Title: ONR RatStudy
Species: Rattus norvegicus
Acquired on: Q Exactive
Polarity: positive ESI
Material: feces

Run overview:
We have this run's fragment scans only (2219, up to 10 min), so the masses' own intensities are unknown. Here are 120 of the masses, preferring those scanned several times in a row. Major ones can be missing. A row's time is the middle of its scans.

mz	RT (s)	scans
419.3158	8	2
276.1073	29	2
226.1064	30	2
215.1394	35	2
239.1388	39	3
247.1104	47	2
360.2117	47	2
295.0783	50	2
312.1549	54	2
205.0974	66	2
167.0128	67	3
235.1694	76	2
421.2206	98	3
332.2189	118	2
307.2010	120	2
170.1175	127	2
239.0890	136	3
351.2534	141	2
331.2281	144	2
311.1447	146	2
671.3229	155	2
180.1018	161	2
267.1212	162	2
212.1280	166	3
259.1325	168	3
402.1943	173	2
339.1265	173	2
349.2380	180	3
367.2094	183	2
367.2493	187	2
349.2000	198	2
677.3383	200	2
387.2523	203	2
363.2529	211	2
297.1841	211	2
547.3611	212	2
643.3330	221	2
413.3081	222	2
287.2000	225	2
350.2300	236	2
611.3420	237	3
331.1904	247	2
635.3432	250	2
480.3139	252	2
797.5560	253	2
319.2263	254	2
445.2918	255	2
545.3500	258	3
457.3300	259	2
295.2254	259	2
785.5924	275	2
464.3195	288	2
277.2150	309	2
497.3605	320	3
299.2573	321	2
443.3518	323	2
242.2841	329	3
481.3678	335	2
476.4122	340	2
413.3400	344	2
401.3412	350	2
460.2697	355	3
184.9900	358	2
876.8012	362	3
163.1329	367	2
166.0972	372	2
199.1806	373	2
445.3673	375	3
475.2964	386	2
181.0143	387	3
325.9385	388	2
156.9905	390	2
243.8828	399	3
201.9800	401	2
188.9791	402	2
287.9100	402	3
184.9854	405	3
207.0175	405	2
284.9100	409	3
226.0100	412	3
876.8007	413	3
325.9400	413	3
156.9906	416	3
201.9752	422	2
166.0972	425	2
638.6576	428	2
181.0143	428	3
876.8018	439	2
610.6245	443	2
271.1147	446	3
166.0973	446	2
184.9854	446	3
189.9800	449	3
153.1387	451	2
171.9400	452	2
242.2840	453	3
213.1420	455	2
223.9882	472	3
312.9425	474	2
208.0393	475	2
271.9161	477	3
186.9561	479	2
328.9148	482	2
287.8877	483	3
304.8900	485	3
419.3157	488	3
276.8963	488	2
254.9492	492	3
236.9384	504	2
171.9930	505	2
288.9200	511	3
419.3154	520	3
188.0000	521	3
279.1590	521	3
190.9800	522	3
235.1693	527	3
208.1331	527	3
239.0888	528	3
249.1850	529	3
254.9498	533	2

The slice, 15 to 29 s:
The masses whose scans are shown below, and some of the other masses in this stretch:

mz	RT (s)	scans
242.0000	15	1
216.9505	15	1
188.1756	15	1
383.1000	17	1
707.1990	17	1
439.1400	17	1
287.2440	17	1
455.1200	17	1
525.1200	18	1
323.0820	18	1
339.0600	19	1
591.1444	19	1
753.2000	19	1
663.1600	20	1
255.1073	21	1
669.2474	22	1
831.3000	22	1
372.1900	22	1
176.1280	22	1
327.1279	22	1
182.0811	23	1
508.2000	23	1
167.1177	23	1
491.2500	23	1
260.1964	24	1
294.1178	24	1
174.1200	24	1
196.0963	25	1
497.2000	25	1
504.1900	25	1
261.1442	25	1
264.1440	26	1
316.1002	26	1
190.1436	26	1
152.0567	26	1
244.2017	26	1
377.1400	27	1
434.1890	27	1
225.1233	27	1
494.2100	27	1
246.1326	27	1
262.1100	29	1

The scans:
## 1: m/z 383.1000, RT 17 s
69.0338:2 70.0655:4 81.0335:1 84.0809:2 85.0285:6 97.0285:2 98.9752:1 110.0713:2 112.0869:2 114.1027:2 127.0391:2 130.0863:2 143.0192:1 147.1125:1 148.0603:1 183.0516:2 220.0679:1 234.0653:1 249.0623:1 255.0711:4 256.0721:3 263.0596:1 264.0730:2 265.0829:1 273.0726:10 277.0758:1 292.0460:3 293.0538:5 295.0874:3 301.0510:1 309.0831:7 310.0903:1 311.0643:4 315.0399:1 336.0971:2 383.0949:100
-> Low-mass fragments fit 147.1125 C6H15N2O2+, 85.0285 C4H5O2+, 84.0809 C5H10N+, 70.0655 C4H8N+, 69.0338 C4H5O+. No formula scored well. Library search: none.

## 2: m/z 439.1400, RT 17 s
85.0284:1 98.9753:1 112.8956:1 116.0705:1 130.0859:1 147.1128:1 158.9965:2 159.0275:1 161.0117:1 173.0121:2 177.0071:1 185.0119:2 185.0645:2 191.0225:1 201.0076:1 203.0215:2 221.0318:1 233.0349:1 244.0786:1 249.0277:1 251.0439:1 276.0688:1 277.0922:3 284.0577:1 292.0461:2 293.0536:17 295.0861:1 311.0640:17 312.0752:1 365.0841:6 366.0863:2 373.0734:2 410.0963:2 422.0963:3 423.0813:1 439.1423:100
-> Low-mass fragments fit 147.1128 C6H15N2O2+, 116.0705 C5H10NO2+. No formula scored well. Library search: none.

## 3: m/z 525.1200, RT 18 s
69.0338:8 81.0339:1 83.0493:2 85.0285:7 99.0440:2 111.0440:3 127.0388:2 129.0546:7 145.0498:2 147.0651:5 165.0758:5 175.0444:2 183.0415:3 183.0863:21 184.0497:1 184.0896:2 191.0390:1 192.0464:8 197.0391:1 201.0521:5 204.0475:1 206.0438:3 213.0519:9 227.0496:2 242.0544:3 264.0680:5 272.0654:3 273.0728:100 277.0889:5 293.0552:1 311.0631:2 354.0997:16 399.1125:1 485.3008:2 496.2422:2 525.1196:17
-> Low-mass fragments fit 85.0285 C4H5O2+, 69.0338 C4H5O+. No formula scored well. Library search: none.

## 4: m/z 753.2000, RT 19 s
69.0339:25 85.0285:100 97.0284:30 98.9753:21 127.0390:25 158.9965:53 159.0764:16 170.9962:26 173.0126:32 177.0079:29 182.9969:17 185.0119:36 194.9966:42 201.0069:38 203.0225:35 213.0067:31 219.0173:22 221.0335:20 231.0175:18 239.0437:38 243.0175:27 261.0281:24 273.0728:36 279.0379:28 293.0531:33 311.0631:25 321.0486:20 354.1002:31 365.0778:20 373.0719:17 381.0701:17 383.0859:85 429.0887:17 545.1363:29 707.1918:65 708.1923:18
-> Level 4: C24H40N4O21S | [M+H]+.
Assigned peaks:
  m/z 707.1918 C23H39N4O19S+
  m/z 173.0126 C4H5N4O2S+
  m/z 159.0764 C6H11N2O3+
  m/z 127.0390 C6H7O3+
  m/z 98.9753 H3O4S+
  m/z 97.0284 C5H5O2+
  m/z 85.0285 C4H5O2+
  m/z 69.0339 C4H5O+

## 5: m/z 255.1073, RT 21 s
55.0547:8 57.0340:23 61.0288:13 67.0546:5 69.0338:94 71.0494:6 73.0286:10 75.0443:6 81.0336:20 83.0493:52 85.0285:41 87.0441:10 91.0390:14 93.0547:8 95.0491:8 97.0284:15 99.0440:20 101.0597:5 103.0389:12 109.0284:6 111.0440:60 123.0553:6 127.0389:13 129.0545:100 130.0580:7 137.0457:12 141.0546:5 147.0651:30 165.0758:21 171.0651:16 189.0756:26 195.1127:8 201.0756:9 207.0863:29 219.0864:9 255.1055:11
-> C9H19O8+; most likely C9H18O8 as [M+H]+. No structure assigned. Confidence 0.96.
Possible structures for C9H18O8 [M+H]+ (probability):
  O=C(CCO)OCC(O)C(O)C(O)C(O)CO (in silico) (0.10)
  CC(O)C(=O)OCC(O)C(O)C(O)C(O)CO (0.07)
  CC(OCC(O)C(O)C(O)C(O)CO)C(=O)O (0.04)
  OCC(O)C(O)C1OC(CO)C(O)C(O)C1O (0.03)
  something else (0.76)
Assigned peaks:
  m/z 255.1055 precursor
  m/z 219.0864 C9H15O6+
  m/z 207.0863 C8H15O6+
  m/z 201.0756 C9H13O5+
  m/z 189.0756 C8H13O5+
  m/z 171.0651 C8H11O4+
  m/z 165.0758 C6H13O5+
  m/z 147.0651 C6H11O4+
  m/z 141.0546 C7H9O3+
  m/z 129.0545 C6H9O3+
  m/z 127.0389 C6H7O3+
  m/z 111.0440 C6H7O2+
  m/z 109.0284 C6H5O2+
  m/z 103.0389 C4H7O3+
  m/z 101.0597 C5H9O2+
  m/z 99.0440 C5H7O2+
  m/z 97.0284 C5H5O2+
  m/z 95.0491 C6H7O+
  m/z 93.0547 C3H9O3+
  m/z 91.0390 C3H7O3+
  m/z 87.0441 C4H7O2+
  m/z 85.0285 C4H5O2+
  m/z 83.0493 C5H7O+
  m/z 81.0336 C5H5O+
  m/z 75.0443 C3H7O2+
  m/z 73.0286 C3H5O2+
  m/z 71.0494 C4H7O+
  m/z 69.0338 C4H5O+
  m/z 67.0546 C5H7+
  m/z 61.0288 C2H5O2+
  m/z 57.0340 C3H5O+
  m/z 55.0547 C4H7+

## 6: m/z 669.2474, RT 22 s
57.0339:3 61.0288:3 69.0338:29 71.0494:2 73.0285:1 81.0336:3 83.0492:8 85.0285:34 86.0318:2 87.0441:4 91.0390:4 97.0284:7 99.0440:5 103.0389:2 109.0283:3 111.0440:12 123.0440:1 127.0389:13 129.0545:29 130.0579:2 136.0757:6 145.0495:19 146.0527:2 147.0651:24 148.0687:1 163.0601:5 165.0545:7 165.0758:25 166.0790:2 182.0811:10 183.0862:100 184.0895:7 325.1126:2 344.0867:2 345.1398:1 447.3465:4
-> Level 4: C23H46N2O18P+.
Assigned peaks:
  m/z 183.0862 C6H15O6+
  m/z 182.0811 C9H12NO3+
  m/z 165.0758 C6H13O5+
  m/z 165.0545 C9H9O3+
  m/z 163.0601 C6H11O5+
  m/z 147.0651 C6H11O4+
  m/z 145.0495 C6H9O4+
  m/z 136.0757 C8H10NO+
  m/z 129.0545 C6H9O3+
  m/z 127.0389 C6H7O3+
  m/z 111.0440 C6H7O2+
  m/z 99.0440 C5H7O2+
  m/z 97.0284 C5H5O2+
  m/z 85.0285 C4H5O2+
  m/z 83.0492 C5H7O+
  m/z 69.0338 C4H5O+

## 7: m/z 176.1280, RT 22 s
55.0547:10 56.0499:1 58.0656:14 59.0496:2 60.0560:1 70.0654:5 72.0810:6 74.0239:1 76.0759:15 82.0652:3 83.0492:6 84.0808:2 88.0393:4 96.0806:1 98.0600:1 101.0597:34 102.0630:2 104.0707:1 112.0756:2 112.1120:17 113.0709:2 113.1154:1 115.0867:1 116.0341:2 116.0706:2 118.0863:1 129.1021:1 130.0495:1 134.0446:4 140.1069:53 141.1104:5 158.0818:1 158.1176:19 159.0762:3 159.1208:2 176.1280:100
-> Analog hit: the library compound | CC(CO)NCCCC(=O)O | [M+H]+ | delta +14.0157 | +CH2. So [M+H]+ of C8H17NO3. The formula is firmer than the structure.
Assigned peaks:
  m/z 176.1280 precursor
  m/z 158.1176 C8H16NO2+
  m/z 140.1069 C8H14NO+
  m/z 118.0863 C5H12NO2+
  m/z 112.1120 C7H14N+
  m/z 104.0707 C4H10NO2+
  m/z 101.0597 C5H9O2+
  m/z 83.0492 C5H7O+
  m/z 76.0759 C3H10NO+
  m/z 72.0810 C4H10N+
  m/z 58.0656 C3H8N+

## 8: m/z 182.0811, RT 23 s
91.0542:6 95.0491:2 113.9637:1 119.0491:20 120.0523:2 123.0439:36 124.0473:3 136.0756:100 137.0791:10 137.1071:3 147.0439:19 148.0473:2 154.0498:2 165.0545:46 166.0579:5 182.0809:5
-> C9H11NO3, seen as [M+H]+. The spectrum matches Tyrosine, NC(Cc1ccc(O)cc1)C(=O)O (MSI level 2).
Assigned peaks:
  m/z 182.0809 precursor
  m/z 165.0545 C9H9O3+
  m/z 147.0439 C9H7O2+
  m/z 136.0756 C8H10NO+
  m/z 123.0439 C7H7O2+
  m/z 119.0491 C8H7O+
  m/z 95.0491 C6H7O+
  m/z 91.0542 C7H7+

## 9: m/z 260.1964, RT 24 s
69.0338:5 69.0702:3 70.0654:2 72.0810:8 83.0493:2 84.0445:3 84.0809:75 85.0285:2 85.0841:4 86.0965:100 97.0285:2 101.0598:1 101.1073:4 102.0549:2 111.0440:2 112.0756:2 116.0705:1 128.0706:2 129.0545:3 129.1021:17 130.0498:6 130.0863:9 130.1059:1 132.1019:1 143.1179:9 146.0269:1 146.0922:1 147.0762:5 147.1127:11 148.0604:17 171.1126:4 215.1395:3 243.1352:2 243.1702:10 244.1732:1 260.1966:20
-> C12H26N3O3+; most likely C12H25N3O3 as [M+H]+. No structure assigned. Confidence 0.97. Likely class: Carboxylic acids and derivatives.
Possible structures for C12H25N3O3 [M+H]+ (probability):
  isoleucyl-lysine, CCC(C)C(N)C(=O)NC(CCCCN)C(=O)O (0.17)
  leucyllysine, CC(C)CC(N)C(=O)NC(CCCCN)C(=O)O (0.10)
  H-Lys-Leu-OH, CC(C)CC(NC(=O)C(N)CCCCN)C(=O)O (0.04)
  Lysyl-Isoleucine, CCC(C)C(NC(=O)C(N)CCCCN)C(=O)O (0.04)
  something else (0.65)
Assigned peaks:
  m/z 260.1966 precursor
  m/z 243.1702 C12H23N2O3+
  m/z 171.1126 C8H15N2O2+
  m/z 147.1127 C6H15N2O2+
  m/z 147.0762 C5H11N2O3+
  m/z 143.1179 C7H15N2O+
  m/z 130.0863 C6H12NO2+
  m/z 130.0498 C5H8NO3+
  m/z 129.1021 C6H13N2O+
  m/z 86.0965 C5H12N+
  m/z 84.0809 C5H10N+
  m/z 72.0810 C4H10N+
  m/z 69.0338 C4H5O+

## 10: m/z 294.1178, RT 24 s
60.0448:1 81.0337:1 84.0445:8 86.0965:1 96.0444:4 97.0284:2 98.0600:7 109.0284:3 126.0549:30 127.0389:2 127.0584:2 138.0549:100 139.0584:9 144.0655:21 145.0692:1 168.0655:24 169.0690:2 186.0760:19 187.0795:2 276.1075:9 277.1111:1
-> [M+H]+, C11H19NO8, CC(=O)NC1C(O)OC(CO)C(O)C1OC(C)C(=O)O, N-Acetylmuramic Acid [level 2]. Compound class: Organooxygen compounds.
Assigned peaks:
  m/z 276.1075 C11H18NO7+
  m/z 186.0760 C8H12NO4+
  m/z 168.0655 C8H10NO3+
  m/z 144.0655 C6H10NO3+
  m/z 138.0549 C7H8NO2+
  m/z 127.0389 C6H7O3+
  m/z 126.0549 C6H8NO2+
  m/z 109.0284 C6H5O2+
  m/z 98.0600 C5H8NO+
  m/z 97.0284 C5H5O2+
  m/z 96.0444 C5H6NO+
  m/z 84.0445 C4H6NO+
  m/z 81.0337 C5H5O+
  m/z 60.0448 C2H6NO+

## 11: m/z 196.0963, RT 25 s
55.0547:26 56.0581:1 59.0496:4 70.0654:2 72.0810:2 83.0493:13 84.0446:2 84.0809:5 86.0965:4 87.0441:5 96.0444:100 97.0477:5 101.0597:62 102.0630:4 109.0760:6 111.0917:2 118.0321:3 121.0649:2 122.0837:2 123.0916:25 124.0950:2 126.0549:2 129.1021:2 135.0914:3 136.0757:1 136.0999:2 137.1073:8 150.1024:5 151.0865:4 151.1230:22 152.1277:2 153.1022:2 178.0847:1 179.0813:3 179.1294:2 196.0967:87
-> Composition C10H14NO3+; not identified further. Confidence 0.99.
Possible structures for C10H13NO3 [M+H]+ (probability):
  5-(4-oxo-1-pyridinyl)pentanoic acid, O=C(O)CCCCn1ccc(=O)cc1 (0.14)
  O=C([O-])CCCC[n+]1cccc(O)c1 (in silico) (0.03)
  something else (0.83)
Assigned peaks:
  m/z 196.0967 precursor
  m/z 101.0597 C5H9O2+
  m/z 96.0444 C5H6NO+
  m/z 87.0441 C4H7O2+
  m/z 84.0809 C5H10N+
  m/z 83.0493 C5H7O+
  m/z 55.0547 C4H7+

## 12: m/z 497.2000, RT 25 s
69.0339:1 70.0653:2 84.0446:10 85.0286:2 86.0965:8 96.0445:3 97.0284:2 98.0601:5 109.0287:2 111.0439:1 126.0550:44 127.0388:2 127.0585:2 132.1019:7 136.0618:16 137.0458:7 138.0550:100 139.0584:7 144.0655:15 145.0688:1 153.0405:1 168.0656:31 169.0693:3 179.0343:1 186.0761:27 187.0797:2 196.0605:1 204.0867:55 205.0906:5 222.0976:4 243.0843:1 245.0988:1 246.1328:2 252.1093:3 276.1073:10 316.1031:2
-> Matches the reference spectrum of (NAG)(NAM)-None. Formula C19H32N2O13, ion [M+H]+, structure CC(=O)NC1C(OC2C(CO)OC(O)C(NC(C)=O)C2OC(C)C(=O)O)OC(CO)C(O)C1O. (Organic oxygen compounds / Organooxygen compounds).
Assigned peaks:
  m/z 276.1073 C11H18NO7+ (piece *C1C(CO)OC(O)C(NC(C)=O)C1OC(C)C(=O)O)
  m/z 204.0867 C8H14NO5+ HexNAc oxonium
  m/z 186.0761 C8H12NO4+
  m/z 168.0656 C8H10NO3+
  m/z 144.0655 C6H10NO3+
  m/z 138.0550 C7H8NO2+
  m/z 126.0550 C6H8NO2+
  m/z 98.0601 C5H8NO+
  m/z 84.0446 C4H6NO+

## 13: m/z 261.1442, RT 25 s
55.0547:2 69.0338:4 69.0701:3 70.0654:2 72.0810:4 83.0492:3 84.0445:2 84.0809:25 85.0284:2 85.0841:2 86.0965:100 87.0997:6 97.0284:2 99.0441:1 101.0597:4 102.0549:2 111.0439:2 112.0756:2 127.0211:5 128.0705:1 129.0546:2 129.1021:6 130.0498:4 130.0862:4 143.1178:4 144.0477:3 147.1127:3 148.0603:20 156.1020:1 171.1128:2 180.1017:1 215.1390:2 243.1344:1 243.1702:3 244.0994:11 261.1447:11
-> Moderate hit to Leu-Glu, OC(=O)C(CCC(=O)O)NC(=O)C(N)CC(C)C; C11H20N2O5 as [M+H]+. The formula is firmer than the structure. (Organic acids and derivatives > Carboxylic acids and derivatives).
Assigned peaks:
  m/z 261.1447 precursor
  m/z 243.1344 C11H19N2O4+
  m/z 215.1390 C10H19N2O3+
  m/z 171.1128 C8H15N2O2+
  m/z 148.0603 C5H10NO4+
  m/z 147.1127 C6H15N2O2+
  m/z 143.1178 C7H15N2O+
  m/z 130.0862 C6H12NO2+
  m/z 130.0498 C5H8NO3+
  m/z 129.1021 C6H13N2O+
  m/z 102.0549 C4H8NO2+
  m/z 86.0965 C5H12N+
  m/z 85.0284 C4H5O2+
  m/z 84.0809 C5H10N+
  m/z 84.0445 C4H6NO+
  m/z 72.0810 C4H10N+
  m/z 70.0654 C4H8N+
  m/z 69.0701 C5H9+

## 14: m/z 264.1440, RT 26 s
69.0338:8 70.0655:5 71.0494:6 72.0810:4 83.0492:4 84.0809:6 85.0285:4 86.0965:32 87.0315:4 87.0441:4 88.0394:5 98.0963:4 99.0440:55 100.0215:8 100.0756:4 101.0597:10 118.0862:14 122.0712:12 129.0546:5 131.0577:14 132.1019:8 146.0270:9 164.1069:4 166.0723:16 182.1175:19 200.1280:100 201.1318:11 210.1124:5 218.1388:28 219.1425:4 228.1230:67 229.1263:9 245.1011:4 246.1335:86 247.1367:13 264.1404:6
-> C11H22NO6+; most likely C11H21NO6 as [M+H]+. No structure assigned. Confidence 0.97. Likely class: Carboxylic acids and derivatives.
Possible structures for C11H21NO6 [M+H]+ (probability):
  CC(C)CC(NCC(=O)C(O)C(O)CO)C(=O)O (0.19)
  CC(C)CC(NCC1(O)OCC(O)C1O)C(=O)O (in silico) (0.06)
  something else (0.75)
Assigned peaks:
  m/z 246.1335 C11H20NO5+
  m/z 228.1230 C11H18NO4+
  m/z 218.1388 C10H20NO4+
  m/z 210.1124 C11H16NO3+
  m/z 200.1280 C10H18NO3+
  m/z 182.1175 C10H16NO2+
  m/z 164.1069 C10H14NO+
  m/z 132.1019 C6H14NO2+
  m/z 129.0546 C6H9O3+
  m/z 118.0862 C5H12NO2+
  m/z 101.0597 C5H9O2+
  m/z 99.0440 C5H7O2+
  m/z 88.0394 C3H6NO2+
  m/z 87.0441 C4H7O2+
  m/z 86.0965 C5H12N+
  m/z 85.0285 C4H5O2+
  m/z 84.0809 C5H10N+
  m/z 83.0492 C5H7O+
  m/z 71.0494 C4H7O+
  m/z 70.0655 C4H8N+
  m/z 69.0338 C4H5O+

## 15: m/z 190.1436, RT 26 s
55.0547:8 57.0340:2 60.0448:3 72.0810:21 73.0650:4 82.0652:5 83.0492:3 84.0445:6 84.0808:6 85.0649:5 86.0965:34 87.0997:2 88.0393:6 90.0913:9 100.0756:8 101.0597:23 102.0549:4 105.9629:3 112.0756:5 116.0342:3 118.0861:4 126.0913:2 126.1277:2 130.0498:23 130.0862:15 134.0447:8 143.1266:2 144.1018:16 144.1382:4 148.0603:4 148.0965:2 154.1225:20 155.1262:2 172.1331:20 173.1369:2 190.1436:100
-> C9H20NO3+; most likely C9H19NO3 as [M+H]+. No structure assigned. Confidence 0.95.
Possible structures for C9H19NO3 [M+H]+ (probability):
  CC(O)C(C)NCCCCC(=O)O (in silico) (0.08)
  5-(4-hydroxybutylamino)pentanoic acid, O=C(O)CCCCNCCCCO (0.07)
  something else (0.85)
Assigned peaks:
  m/z 190.1436 precursor
  m/z 172.1331 C9H18NO2+
  m/z 154.1225 C9H16NO+
  m/z 148.0965 C6H14NO3+
  m/z 144.1382 C8H18NO+
  m/z 144.1018 C7H14NO2+
  m/z 130.0862 C6H12NO2+
  m/z 126.1277 C8H16N+
  m/z 126.0913 C7H12NO+
  m/z 118.0861 C5H12NO2+
  m/z 112.0756 C6H10NO+
  m/z 102.0549 C4H8NO2+
  m/z 101.0597 C5H9O2+
  m/z 100.0756 C5H10NO+
  m/z 90.0913 C4H12NO+
  m/z 88.0393 C3H6NO2+
  m/z 86.0965 C5H12N+
  m/z 85.0649 C5H9O+
  m/z 84.0808 C5H10N+
  m/z 84.0445 C4H6NO+
  m/z 83.0492 C5H7O+
  m/z 82.0652 C5H8N+
  m/z 73.0650 C4H9O+
  m/z 72.0810 C4H10N+
  m/z 60.0448 C2H6NO+
  m/z 57.0340 C3H5O+
  m/z 55.0547 C4H7+

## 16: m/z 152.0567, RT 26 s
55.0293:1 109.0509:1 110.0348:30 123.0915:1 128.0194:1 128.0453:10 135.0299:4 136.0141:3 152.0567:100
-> Composition C5H6N5O+; not identified further. Confidence 1.00. Likely class: Imidazopyrimidines.
Assigned peaks:
  m/z 152.0567 precursor
  m/z 135.0299 C5H3N4O+
  m/z 110.0348 C4H4N3O+

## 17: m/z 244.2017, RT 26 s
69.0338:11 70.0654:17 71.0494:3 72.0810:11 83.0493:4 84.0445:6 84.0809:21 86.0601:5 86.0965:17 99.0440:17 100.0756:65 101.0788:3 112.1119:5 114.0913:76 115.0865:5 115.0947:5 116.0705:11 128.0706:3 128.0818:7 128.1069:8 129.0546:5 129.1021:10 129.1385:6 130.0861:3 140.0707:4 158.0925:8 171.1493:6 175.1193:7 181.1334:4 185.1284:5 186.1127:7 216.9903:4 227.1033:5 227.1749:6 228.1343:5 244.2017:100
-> Composition C12H26N3O2+; not identified further. Confidence 0.95.
Assigned peaks:
  m/z 244.2017 precursor
  m/z 227.1749 C12H23N2O2+
  m/z 185.1284 C9H17N2O2+
  m/z 181.1334 C10H17N2O+
  m/z 171.1493 C9H19N2O+
  m/z 158.0925 C6H12N3O2+
  m/z 130.0861 C6H12NO2+
  m/z 129.1385 C7H17N2+
  m/z 129.1021 C6H13N2O+
  m/z 128.1069 C7H14NO+
  m/z 128.0818 C5H10N3O+
  m/z 128.0706 C6H10NO2+
  m/z 116.0705 C5H10NO2+
  m/z 115.0865 C5H11N2O+
  m/z 114.0913 C6H12NO+
  m/z 112.1119 C7H14N+
  m/z 100.0756 C5H10NO+
  m/z 99.0440 C5H7O2+
  m/z 86.0965 C5H12N+
  m/z 86.0601 C4H8NO+
  m/z 84.0809 C5H10N+
  m/z 84.0445 C4H6NO+
  m/z 83.0493 C5H7O+
  m/z 72.0810 C4H10N+
  m/z 71.0494 C4H7O+
  m/z 70.0654 C4H8N+
  m/z 69.0338 C4H5O+

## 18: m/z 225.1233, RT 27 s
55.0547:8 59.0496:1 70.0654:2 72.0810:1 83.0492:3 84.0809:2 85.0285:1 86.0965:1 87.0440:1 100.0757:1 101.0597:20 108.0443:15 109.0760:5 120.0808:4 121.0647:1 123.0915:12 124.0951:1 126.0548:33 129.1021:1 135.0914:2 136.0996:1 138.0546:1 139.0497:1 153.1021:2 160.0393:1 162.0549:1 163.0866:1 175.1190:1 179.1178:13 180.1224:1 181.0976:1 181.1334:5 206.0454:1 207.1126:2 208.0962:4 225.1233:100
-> C11H17N2O3+; most likely C11H16N2O3 as [M+H]+. No structure assigned. Confidence 0.74.
Assigned peaks:
  m/z 225.1233 precursor
  m/z 208.0962 C11H14NO3+
  m/z 207.1126 C11H15N2O2+
  m/z 181.1334 C10H17N2O+
  m/z 179.1178 C10H15N2O+
  m/z 153.1021 C8H13N2O+
  m/z 135.0914 C8H11N2+
  m/z 126.0548 C6H8NO2+
  m/z 123.0915 C7H11N2+
  m/z 120.0808 C8H10N+
  m/z 109.0760 C6H9N2+
  m/z 108.0443 C6H6NO+
  m/z 101.0597 C5H9O2+
  m/z 84.0809 C5H10N+
  m/z 83.0492 C5H7O+
  m/z 70.0654 C4H8N+
  m/z 59.0496 C3H7O+
  m/z 55.0547 C4H7+

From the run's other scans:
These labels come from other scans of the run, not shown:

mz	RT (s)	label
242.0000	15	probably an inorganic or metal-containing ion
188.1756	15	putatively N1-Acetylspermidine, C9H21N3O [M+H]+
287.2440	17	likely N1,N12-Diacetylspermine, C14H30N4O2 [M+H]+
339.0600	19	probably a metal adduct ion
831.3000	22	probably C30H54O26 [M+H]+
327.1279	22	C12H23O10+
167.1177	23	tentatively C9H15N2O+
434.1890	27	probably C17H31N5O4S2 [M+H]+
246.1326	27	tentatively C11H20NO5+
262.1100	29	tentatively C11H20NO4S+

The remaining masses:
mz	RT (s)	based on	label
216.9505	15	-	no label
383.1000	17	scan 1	no label
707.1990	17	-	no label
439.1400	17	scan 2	no label
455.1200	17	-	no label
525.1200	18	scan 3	no label
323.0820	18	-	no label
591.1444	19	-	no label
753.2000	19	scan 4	probably C24H40N4O21S [M+H]+
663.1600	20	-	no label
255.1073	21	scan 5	probably C9H18O8 [M+H]+
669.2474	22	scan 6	C23H46N2O18P+
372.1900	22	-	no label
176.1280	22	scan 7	probably C8H17NO3 [M+H]+
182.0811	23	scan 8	putatively Tyrosine, C9H11NO3 [M+H]+
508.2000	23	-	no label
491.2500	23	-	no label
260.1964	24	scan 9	probably C12H25N3O3 [M+H]+
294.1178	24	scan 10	putatively N-Acetylmuramic Acid, C11H19NO8 [M+H]+
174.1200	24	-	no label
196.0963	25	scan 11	C10H14NO3+
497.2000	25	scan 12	putatively (NAG)(NAM)-None, C19H32N2O13 [M+H]+
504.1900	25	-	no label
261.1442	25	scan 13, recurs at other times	tentatively Leu-Glu or an isomer, C11H20N2O5 [M+H]+ (perhaps background, or a peak's tail)
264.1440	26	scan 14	probably C11H21NO6 [M+H]+
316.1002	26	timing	probably [M+Na]+ of the molecule that gives 294.1178 (putatively N-Acetylmuramic Acid)
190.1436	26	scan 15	probably C9H19NO3 [M+H]+
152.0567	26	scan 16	C5H6N5O+
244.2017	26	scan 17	C12H26N3O2+
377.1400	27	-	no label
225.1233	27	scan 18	probably C11H16N2O3 [M+H]+
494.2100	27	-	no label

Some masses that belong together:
- At 24 s, 2 masses probably come from one molecule, putatively N-Acetylmuramic Acid (C11H19NO8): 294.1178 [M+H]+ and 316.1002 [M+Na]+.